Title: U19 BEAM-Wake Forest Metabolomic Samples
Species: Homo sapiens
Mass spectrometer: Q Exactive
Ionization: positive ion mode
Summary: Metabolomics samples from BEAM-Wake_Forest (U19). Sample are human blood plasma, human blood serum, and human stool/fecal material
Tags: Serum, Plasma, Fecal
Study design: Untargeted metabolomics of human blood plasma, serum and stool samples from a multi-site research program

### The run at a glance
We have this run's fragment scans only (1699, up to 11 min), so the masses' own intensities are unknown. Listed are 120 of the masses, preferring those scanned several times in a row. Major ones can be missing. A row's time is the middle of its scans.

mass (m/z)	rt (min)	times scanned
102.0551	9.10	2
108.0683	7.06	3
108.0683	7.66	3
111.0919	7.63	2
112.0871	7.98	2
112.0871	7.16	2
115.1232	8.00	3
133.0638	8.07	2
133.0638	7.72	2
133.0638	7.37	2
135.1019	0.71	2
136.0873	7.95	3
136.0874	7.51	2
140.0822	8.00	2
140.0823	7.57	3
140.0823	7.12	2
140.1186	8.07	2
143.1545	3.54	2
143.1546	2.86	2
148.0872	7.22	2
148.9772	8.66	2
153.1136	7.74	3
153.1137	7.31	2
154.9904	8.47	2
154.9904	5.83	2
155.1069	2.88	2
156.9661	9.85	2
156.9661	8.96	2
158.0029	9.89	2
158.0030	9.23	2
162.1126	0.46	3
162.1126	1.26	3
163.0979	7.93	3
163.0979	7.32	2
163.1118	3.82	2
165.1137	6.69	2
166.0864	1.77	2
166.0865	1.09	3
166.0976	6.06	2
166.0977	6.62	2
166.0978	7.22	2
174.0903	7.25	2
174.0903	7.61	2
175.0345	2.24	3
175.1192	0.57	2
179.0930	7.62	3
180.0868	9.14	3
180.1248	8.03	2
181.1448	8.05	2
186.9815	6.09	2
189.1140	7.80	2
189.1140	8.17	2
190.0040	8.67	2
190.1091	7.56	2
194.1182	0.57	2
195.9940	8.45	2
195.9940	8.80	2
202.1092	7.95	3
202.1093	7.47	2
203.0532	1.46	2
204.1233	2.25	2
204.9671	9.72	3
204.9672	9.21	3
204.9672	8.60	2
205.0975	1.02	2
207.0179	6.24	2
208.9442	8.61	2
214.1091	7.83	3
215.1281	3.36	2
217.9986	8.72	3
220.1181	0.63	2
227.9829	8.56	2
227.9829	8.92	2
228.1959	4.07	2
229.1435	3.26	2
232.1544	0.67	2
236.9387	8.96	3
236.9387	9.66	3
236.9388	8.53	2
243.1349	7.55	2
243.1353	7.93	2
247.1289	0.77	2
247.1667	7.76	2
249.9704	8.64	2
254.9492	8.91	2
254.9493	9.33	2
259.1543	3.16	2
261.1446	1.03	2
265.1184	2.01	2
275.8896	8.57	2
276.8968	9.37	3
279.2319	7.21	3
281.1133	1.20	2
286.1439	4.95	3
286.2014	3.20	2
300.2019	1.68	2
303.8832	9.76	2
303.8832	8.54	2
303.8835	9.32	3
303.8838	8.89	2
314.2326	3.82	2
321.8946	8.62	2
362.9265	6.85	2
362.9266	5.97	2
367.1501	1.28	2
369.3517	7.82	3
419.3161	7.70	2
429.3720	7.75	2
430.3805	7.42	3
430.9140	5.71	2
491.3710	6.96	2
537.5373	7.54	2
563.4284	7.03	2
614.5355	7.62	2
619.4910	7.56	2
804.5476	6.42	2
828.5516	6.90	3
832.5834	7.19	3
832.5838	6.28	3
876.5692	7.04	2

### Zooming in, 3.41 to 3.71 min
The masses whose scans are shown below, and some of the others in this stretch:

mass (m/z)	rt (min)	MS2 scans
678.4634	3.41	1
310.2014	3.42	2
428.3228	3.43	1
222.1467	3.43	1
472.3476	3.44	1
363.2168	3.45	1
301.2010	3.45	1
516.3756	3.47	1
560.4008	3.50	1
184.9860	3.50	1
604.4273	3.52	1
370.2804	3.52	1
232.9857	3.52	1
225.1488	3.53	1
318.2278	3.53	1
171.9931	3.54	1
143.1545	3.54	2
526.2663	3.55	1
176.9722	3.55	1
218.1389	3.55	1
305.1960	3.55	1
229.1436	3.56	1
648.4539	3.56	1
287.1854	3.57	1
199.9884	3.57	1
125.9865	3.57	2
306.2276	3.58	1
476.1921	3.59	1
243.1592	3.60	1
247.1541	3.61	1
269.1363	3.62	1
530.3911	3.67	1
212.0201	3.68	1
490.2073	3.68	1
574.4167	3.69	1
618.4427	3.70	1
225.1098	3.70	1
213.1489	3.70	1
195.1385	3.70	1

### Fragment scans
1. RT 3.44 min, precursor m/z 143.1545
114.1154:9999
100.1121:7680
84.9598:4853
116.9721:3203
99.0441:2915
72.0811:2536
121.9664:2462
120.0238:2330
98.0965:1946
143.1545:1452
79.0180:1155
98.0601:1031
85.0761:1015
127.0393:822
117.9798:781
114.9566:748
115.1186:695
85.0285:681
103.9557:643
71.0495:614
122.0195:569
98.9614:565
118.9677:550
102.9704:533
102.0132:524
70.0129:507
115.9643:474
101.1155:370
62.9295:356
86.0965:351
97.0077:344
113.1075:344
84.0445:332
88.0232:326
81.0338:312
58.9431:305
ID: C8H19N2+; most likely C8H18N2 as [M+H]+. No structure assigned.
Peaks:
- 143.1545 = C8H19N2+ precursor
- 100.1121 = C6H14N+ loss of C2H5N
- 98.0965 = C6H12N+ loss of C2H7N
- 85.0761 = C4H9N2+ loss of C4H10
- 72.0811 = C4H10N+ loss of C4H9N

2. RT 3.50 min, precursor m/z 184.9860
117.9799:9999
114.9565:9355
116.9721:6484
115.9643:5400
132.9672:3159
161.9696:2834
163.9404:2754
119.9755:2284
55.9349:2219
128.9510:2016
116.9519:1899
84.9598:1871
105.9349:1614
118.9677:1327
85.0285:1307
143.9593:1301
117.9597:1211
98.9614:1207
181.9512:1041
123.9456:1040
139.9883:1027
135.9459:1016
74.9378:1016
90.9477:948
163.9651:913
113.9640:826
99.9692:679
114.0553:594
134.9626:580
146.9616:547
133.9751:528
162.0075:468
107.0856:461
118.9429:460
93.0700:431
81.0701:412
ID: Reads as inorganic or metal-containing ion.

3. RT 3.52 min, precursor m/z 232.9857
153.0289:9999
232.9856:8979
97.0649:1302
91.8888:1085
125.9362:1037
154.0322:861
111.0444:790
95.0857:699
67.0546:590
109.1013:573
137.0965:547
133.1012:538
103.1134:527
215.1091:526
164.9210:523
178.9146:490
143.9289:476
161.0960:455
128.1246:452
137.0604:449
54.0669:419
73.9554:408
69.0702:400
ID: Precursor loses SO3 to 153.0289.

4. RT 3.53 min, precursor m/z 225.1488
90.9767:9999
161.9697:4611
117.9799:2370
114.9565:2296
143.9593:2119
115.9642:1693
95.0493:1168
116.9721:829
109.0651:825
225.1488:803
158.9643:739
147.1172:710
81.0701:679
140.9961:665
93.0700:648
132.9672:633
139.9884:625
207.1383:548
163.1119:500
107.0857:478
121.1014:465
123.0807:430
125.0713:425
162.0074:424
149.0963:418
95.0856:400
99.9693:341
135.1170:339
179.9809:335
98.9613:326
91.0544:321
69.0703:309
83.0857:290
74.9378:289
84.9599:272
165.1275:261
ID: The ion is C13H21O3+. This scan alone may not settle the call. Much of the strong signal is not assigned to this ion.

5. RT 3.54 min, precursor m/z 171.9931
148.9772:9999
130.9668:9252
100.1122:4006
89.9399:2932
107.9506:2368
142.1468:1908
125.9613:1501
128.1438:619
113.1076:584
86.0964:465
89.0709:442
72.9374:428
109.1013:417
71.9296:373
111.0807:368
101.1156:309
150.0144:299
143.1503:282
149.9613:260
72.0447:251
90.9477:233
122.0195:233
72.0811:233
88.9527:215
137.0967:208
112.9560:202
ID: Reads as inorganic or metal-containing ion.

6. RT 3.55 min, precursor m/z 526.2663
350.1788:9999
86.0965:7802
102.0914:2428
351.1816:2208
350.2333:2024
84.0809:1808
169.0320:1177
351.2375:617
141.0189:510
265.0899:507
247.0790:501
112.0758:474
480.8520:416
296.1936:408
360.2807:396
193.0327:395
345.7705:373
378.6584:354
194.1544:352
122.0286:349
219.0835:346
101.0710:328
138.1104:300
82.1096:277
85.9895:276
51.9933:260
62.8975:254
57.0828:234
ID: Low-mass fragments fit 141.0189 C6H5O4+, 102.0914 C5H12NO+, 86.0965 C5H12N+, 84.0809 C5H10N+. Often a marker: 86.0965 (leucine or isoleucine immonium), 84.0809 (lysine or pipecolate immonium); isomers are possible.

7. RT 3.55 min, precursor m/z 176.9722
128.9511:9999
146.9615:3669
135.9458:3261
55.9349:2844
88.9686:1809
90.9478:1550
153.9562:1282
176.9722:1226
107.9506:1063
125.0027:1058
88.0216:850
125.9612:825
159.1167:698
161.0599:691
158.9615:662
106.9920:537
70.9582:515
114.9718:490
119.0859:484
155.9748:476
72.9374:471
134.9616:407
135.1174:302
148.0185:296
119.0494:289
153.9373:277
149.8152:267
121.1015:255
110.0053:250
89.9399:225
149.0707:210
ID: Reads as inorganic or metal-containing ion.

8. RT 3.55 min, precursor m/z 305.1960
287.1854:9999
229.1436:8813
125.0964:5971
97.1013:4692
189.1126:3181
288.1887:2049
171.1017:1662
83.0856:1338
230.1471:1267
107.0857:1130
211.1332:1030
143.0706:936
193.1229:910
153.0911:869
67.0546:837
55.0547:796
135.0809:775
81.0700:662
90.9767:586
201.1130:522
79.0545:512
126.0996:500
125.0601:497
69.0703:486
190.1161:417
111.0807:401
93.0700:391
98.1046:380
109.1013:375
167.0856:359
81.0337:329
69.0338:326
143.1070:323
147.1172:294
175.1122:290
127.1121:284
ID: [M+H]+ of C15H28O6; best candidate, uncertain: bis(3-hydroxypropyl) nonanedioate, O=C(CCCCCCCC(=O)OCCCO)OCCCO.
Chance of each structure for C15H28O6 [M+H]+:
- bis(3-hydroxypropyl) nonanedioate, O=C(CCCCCCCC(=O)OCCCO)OCCCO (0.56)
- bis(2-hydroxypropyl) nonanedioate, CC(O)COC(=O)CCCCCCCC(=O)OCC(C)O (0.05)
- something else (0.39)
Peaks:
- 287.1854 = C15H27O5+ loss of H2O
- 229.1436 = C12H21O4+ loss of C3H8O2
- 211.1332 = C12H19O3+
- 201.1130 = C10H17O4+ loss of C5H12O2
- 193.1229 = C12H17O2+
- 189.1126 = C9H17O4+ loss of C6H12O2
- 171.1017 = C9H15O3+ loss of C6H14O3
- 153.0911 = C9H13O2+
- 143.0706 = C7H11O3+ loss of C8H18O3
- 135.0809 = C9H11O+
- 125.0964 = C8H13O+ loss of C7H16O5
- 125.0601 = C7H9O2+
- 111.0807 = C7H11O+ loss of C8H18O5
- 107.0857 = C8H11+
- 97.1013 = C7H13+
- 83.0856 = C6H11+
- 81.0700 = C6H9+
- 79.0545 = C6H7+
- 69.0703 = C5H9+
- 67.0546 = C5H7+
- 55.0547 = C4H7+

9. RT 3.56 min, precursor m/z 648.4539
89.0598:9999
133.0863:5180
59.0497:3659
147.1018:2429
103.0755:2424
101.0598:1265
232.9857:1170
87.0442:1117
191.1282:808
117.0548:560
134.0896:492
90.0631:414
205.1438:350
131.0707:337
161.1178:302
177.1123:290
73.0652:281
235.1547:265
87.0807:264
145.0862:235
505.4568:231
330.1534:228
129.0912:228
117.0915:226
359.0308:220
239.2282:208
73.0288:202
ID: C30H66NO13+; most likely C30H62O13 as [M+NH4]+. No structure assigned. Likely class: Organooxygen compounds.
Peaks:
- 191.1282 = C9H19O4+
- 147.1018 = C7H15O3+
- 133.0863 = C6H13O3+
- 117.0548 = C5H9O3+
- 103.0755 = C5H11O2+
- 101.0598 = C5H9O2+
- 89.0598 = C4H9O2+
- 87.0442 = C4H7O2+
- 59.0497 = C3H7O+

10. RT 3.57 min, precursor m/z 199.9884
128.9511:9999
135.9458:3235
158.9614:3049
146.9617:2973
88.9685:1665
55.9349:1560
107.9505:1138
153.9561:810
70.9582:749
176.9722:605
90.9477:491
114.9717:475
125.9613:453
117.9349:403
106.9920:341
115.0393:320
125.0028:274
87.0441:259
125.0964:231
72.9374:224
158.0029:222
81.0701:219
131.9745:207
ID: Reads as inorganic or metal-containing ion.

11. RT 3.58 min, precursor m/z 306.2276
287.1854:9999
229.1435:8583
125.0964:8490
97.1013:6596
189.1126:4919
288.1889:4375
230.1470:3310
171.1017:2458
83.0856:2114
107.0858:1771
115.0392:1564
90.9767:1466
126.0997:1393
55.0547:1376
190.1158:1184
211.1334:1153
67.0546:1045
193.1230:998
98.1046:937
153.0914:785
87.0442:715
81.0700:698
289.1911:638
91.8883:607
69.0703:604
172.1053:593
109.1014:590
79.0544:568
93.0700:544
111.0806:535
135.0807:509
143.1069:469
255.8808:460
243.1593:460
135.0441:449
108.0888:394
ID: Best ion formula, uncertain: C15H32NO5+. This ion alone may not settle the call.
Peaks:
- 243.1593 = C13H23O4+
- 229.1435 = C12H21O4+
- 211.1334 = C12H19O3+
- 193.1230 = C12H17O2+
- 189.1126 = C9H17O4+ loss of C6H15NO
- 153.0914 = C9H13O2+
- 143.1069 = C8H15O2+ loss of C7H17NO3
- 135.0807 = C9H11O+
- 135.0441 = C8H7O2+
- 125.0964 = C8H13O+
- 115.0392 = C5H7O3+
- 111.0806 = C7H11O+
- 109.1014 = C8H13+
- 107.0858 = C8H11+
- 97.1013 = C7H13+
- 93.0700 = C7H9+
- 87.0442 = C4H7O2+
- 83.0856 = C6H11+
- 81.0700 = C6H9+
- 79.0544 = C6H7+
- 69.0703 = C5H9+
- 67.0546 = C5H7+
- 55.0547 = C4H7+

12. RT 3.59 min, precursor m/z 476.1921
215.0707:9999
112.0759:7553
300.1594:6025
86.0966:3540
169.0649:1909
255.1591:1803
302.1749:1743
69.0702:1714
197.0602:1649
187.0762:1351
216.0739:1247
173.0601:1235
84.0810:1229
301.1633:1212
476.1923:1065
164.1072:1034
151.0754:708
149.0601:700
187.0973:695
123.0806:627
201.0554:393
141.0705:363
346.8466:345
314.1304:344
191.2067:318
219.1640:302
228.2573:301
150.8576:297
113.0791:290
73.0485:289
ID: C24H30NO9+; most likely C24H29NO9 as [M+H]+. No structure assigned.
Peaks:
- 476.1923 = C24H30NO9+ precursor
- 302.1749 = C18H24NO3+ loss of C6H6O6
- 300.1594 = C18H22NO3+ loss of C6H8O6
- 255.1591 = C14H23O4+
- 215.0707 = C13H11O3+
- 197.0602 = C13H9O2+
- 187.0973 = C9H15O4+
- 187.0762 = C12H11O2+
- 173.0601 = C11H9O2+
- 169.0649 = C12H9O+
- 164.1072 = C10H14NO+
- 151.0754 = C9H11O2+
- 149.0601 = C9H9O2+
- 123.0806 = C8H11O+
- 112.0759 = C6H10NO+
- 86.0966 = C5H12N+
- 84.0810 = C5H10N+
- 69.0702 = C5H9+

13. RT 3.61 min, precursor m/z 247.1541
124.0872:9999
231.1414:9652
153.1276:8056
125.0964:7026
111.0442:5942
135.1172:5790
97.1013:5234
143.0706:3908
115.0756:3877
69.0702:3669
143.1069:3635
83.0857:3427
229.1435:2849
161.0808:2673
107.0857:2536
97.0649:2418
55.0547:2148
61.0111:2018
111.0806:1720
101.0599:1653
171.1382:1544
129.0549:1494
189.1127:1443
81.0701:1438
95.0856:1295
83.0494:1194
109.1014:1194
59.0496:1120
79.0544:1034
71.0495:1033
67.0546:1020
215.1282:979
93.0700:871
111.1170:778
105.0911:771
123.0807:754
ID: C12H23O5+; most likely C12H22O5 as [M+H]+. No structure assigned.
Chance of each structure for C12H22O5 [M+H]+:
- 9-(3-hydroxypropoxy)-9-oxononanoic acid, O=C(O)CCCCCCCC(=O)OCCCO (0.14)
- something else (0.86)
Peaks:
- 229.1435 = C12H21O4+ loss of H2O
- 215.1282 = C11H19O4+ loss of CH4O
- 189.1127 = C9H17O4+ loss of C3H6O
- 171.1382 = C10H19O2+ loss of C2H4O3
- 161.0808 = C7H13O4+ loss of C5H10O
- 153.1276 = C10H17O+ loss of C2H6O4
- 143.1069 = C8H15O2+ loss of C4H8O3
- 143.0706 = C7H11O3+ loss of C5H12O2
- 135.1172 = C10H15+
- 129.0549 = C6H9O3+ loss of C6H14O2
- 125.0964 = C8H13O+ loss of C4H10O4
- 123.0807 = C8H11O+
- 115.0756 = C6H11O2+ loss of C6H12O3
- 111.1170 = C8H15+ loss of C4H8O5
- 111.0806 = C7H11O+ loss of C5H12O4
- 111.0442 = C6H7O2+
- 109.1014 = C8H13+ loss of C4H10O5
- 107.0857 = C8H11+
- 105.0911 = C5H13O2+ loss of C7H10O3
- 101.0599 = C5H9O2+ loss of C7H14O3
- 97.1013 = C7H13+ loss of C5H10O5
- 97.0649 = C6H9O+ loss of C6H14O4
- 95.0856 = C7H11+ loss of C5H12O5
- 93.0700 = C7H9+
- 83.0857 = C6H11+ loss of C6H12O5
- 83.0494 = C5H7O+ loss of C7H16O4
- 81.0701 = C6H9+ loss of C6H14O5
- 79.0544 = C6H7+
- 71.0495 = C4H7O+ loss of C8H16O4
- 69.0702 = C5H9+ loss of C7H14O5
- 67.0546 = C5H7+ loss of C7H16O5
- 59.0496 = C3H7O+ loss of C9H16O4
- 55.0547 = C4H7+ loss of C8H16O5

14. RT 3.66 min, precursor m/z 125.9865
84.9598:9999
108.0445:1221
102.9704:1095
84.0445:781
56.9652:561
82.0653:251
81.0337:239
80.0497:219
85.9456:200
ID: Probably not a sample metabolite as such: calcium adduct ion, CaC3H4NO2+.

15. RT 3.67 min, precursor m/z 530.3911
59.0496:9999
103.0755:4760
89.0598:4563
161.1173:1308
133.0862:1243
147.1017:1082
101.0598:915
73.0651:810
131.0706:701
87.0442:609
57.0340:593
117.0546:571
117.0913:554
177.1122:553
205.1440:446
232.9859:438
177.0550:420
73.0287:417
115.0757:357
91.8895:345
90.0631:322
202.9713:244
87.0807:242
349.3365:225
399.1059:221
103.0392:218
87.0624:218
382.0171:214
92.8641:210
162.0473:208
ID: Best ion formula, uncertain: C25H56NO10+.
Chance of each structure for C25H52O10 [M+NH4]+:
- CCCCCCOCCOCCOCCOCCOCCOCCOCCOCCOCCOC (0.44)
- something else (0.56)
Peaks:
- 205.1440 = C10H21O4+
- 177.1122 = C8H17O4+
- 177.0550 = C10H9O3+
- 161.1173 = C8H17O3+
- 147.1017 = C7H15O3+
- 133.0862 = C6H13O3+
- 131.0706 = C6H11O3+
- 117.0913 = C6H13O2+
- 117.0546 = C5H9O3+
- 103.0755 = C5H11O2+
- 101.0598 = C5H9O2+
- 89.0598 = C4H9O2+
- 87.0442 = C4H7O2+
- 73.0651 = C4H9O+
- 73.0287 = C3H5O2+
- 59.0496 = C3H7O+
- 57.0340 = C3H5O+

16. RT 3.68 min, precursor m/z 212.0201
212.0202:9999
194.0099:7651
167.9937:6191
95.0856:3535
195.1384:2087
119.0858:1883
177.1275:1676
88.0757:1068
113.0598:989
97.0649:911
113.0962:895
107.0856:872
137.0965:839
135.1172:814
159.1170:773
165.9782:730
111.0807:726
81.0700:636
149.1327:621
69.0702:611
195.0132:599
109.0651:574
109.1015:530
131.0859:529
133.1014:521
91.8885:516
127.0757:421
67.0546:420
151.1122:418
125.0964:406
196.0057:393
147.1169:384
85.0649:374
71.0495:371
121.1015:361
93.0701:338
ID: The ion is C9H10NOS2+. This scan alone may not settle the call.

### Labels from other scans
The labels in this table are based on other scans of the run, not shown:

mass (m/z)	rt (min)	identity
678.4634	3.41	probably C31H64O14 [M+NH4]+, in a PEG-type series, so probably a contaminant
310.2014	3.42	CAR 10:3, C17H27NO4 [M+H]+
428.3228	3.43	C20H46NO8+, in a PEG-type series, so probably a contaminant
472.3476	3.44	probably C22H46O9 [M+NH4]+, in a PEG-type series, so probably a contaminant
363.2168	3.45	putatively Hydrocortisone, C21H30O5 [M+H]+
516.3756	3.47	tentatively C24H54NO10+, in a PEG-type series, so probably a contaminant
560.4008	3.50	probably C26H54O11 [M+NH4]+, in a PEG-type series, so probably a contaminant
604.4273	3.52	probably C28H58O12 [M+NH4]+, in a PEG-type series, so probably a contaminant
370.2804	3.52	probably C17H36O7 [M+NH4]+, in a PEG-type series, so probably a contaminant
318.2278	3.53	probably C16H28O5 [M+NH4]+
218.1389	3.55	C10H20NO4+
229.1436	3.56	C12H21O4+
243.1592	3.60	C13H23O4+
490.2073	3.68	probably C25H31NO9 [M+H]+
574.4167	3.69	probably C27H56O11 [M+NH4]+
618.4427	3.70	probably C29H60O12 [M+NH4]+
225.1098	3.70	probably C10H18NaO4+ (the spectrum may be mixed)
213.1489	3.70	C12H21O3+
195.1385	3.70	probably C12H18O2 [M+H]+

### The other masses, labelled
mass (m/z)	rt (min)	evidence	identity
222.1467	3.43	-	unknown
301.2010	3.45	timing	probably [M+H]+ of the molecule that gives 318.2278 (C16H28O5)
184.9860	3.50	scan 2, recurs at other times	probably an inorganic or metal-containing ion (perhaps background, or a peak's tail)
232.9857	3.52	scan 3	unknown
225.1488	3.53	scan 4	probably C13H21O3+ (the spectrum may be mixed)
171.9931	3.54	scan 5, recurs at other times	probably an inorganic or metal-containing ion (perhaps background, or a peak's tail)
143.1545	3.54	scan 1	probably C8H18N2 [M+H]+
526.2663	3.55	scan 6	unknown
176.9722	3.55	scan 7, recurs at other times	probably an inorganic or metal-containing ion (perhaps background, or a peak's tail)
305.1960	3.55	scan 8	tentatively bis(3-hydroxypropyl) nonanedioate, C15H28O6 [M+H]+, usually a lab contaminant
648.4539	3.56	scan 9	probably C30H62O13 [M+NH4]+, in a PEG-type series, so probably a contaminant
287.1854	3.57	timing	probably [M+H-H2O]+ of the molecule that gives 305.1960 (tentatively bis(3-hydroxypropyl) nonanedioate), usually a lab contaminant
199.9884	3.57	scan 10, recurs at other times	probably an inorganic or metal-containing ion (perhaps background, or a peak's tail)
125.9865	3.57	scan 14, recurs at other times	probably a calcium adduct ion (perhaps background, or a peak's tail)
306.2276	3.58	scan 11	tentatively C15H32NO5+
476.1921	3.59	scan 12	probably C24H29NO9 [M+H]+
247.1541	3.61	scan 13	probably C12H22O5 [M+H]+
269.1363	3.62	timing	probably [M+Na]+ of the molecule that gives 247.1541 (C12H22O5)
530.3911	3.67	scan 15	tentatively C25H56NO10+
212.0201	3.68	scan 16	probably C9H10NOS2+

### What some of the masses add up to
- At 3.53 min, 2 masses probably come from one molecule, C16H28O5: 318.2278 [M+NH4]+ and 301.2010 [M+H]+.
- At 3.55 min, 2 masses probably come from one molecule, tentatively bis(3-hydroxypropyl) nonanedioate (C15H28O6), usually a lab contaminant: 305.1960 [M+H]+ and 287.1854 [M+H-H2O]+.
- At 3.61 min, 2 masses probably come from one molecule, C12H22O5: 247.1541 [M+H]+ and 269.1363 [M+Na]+.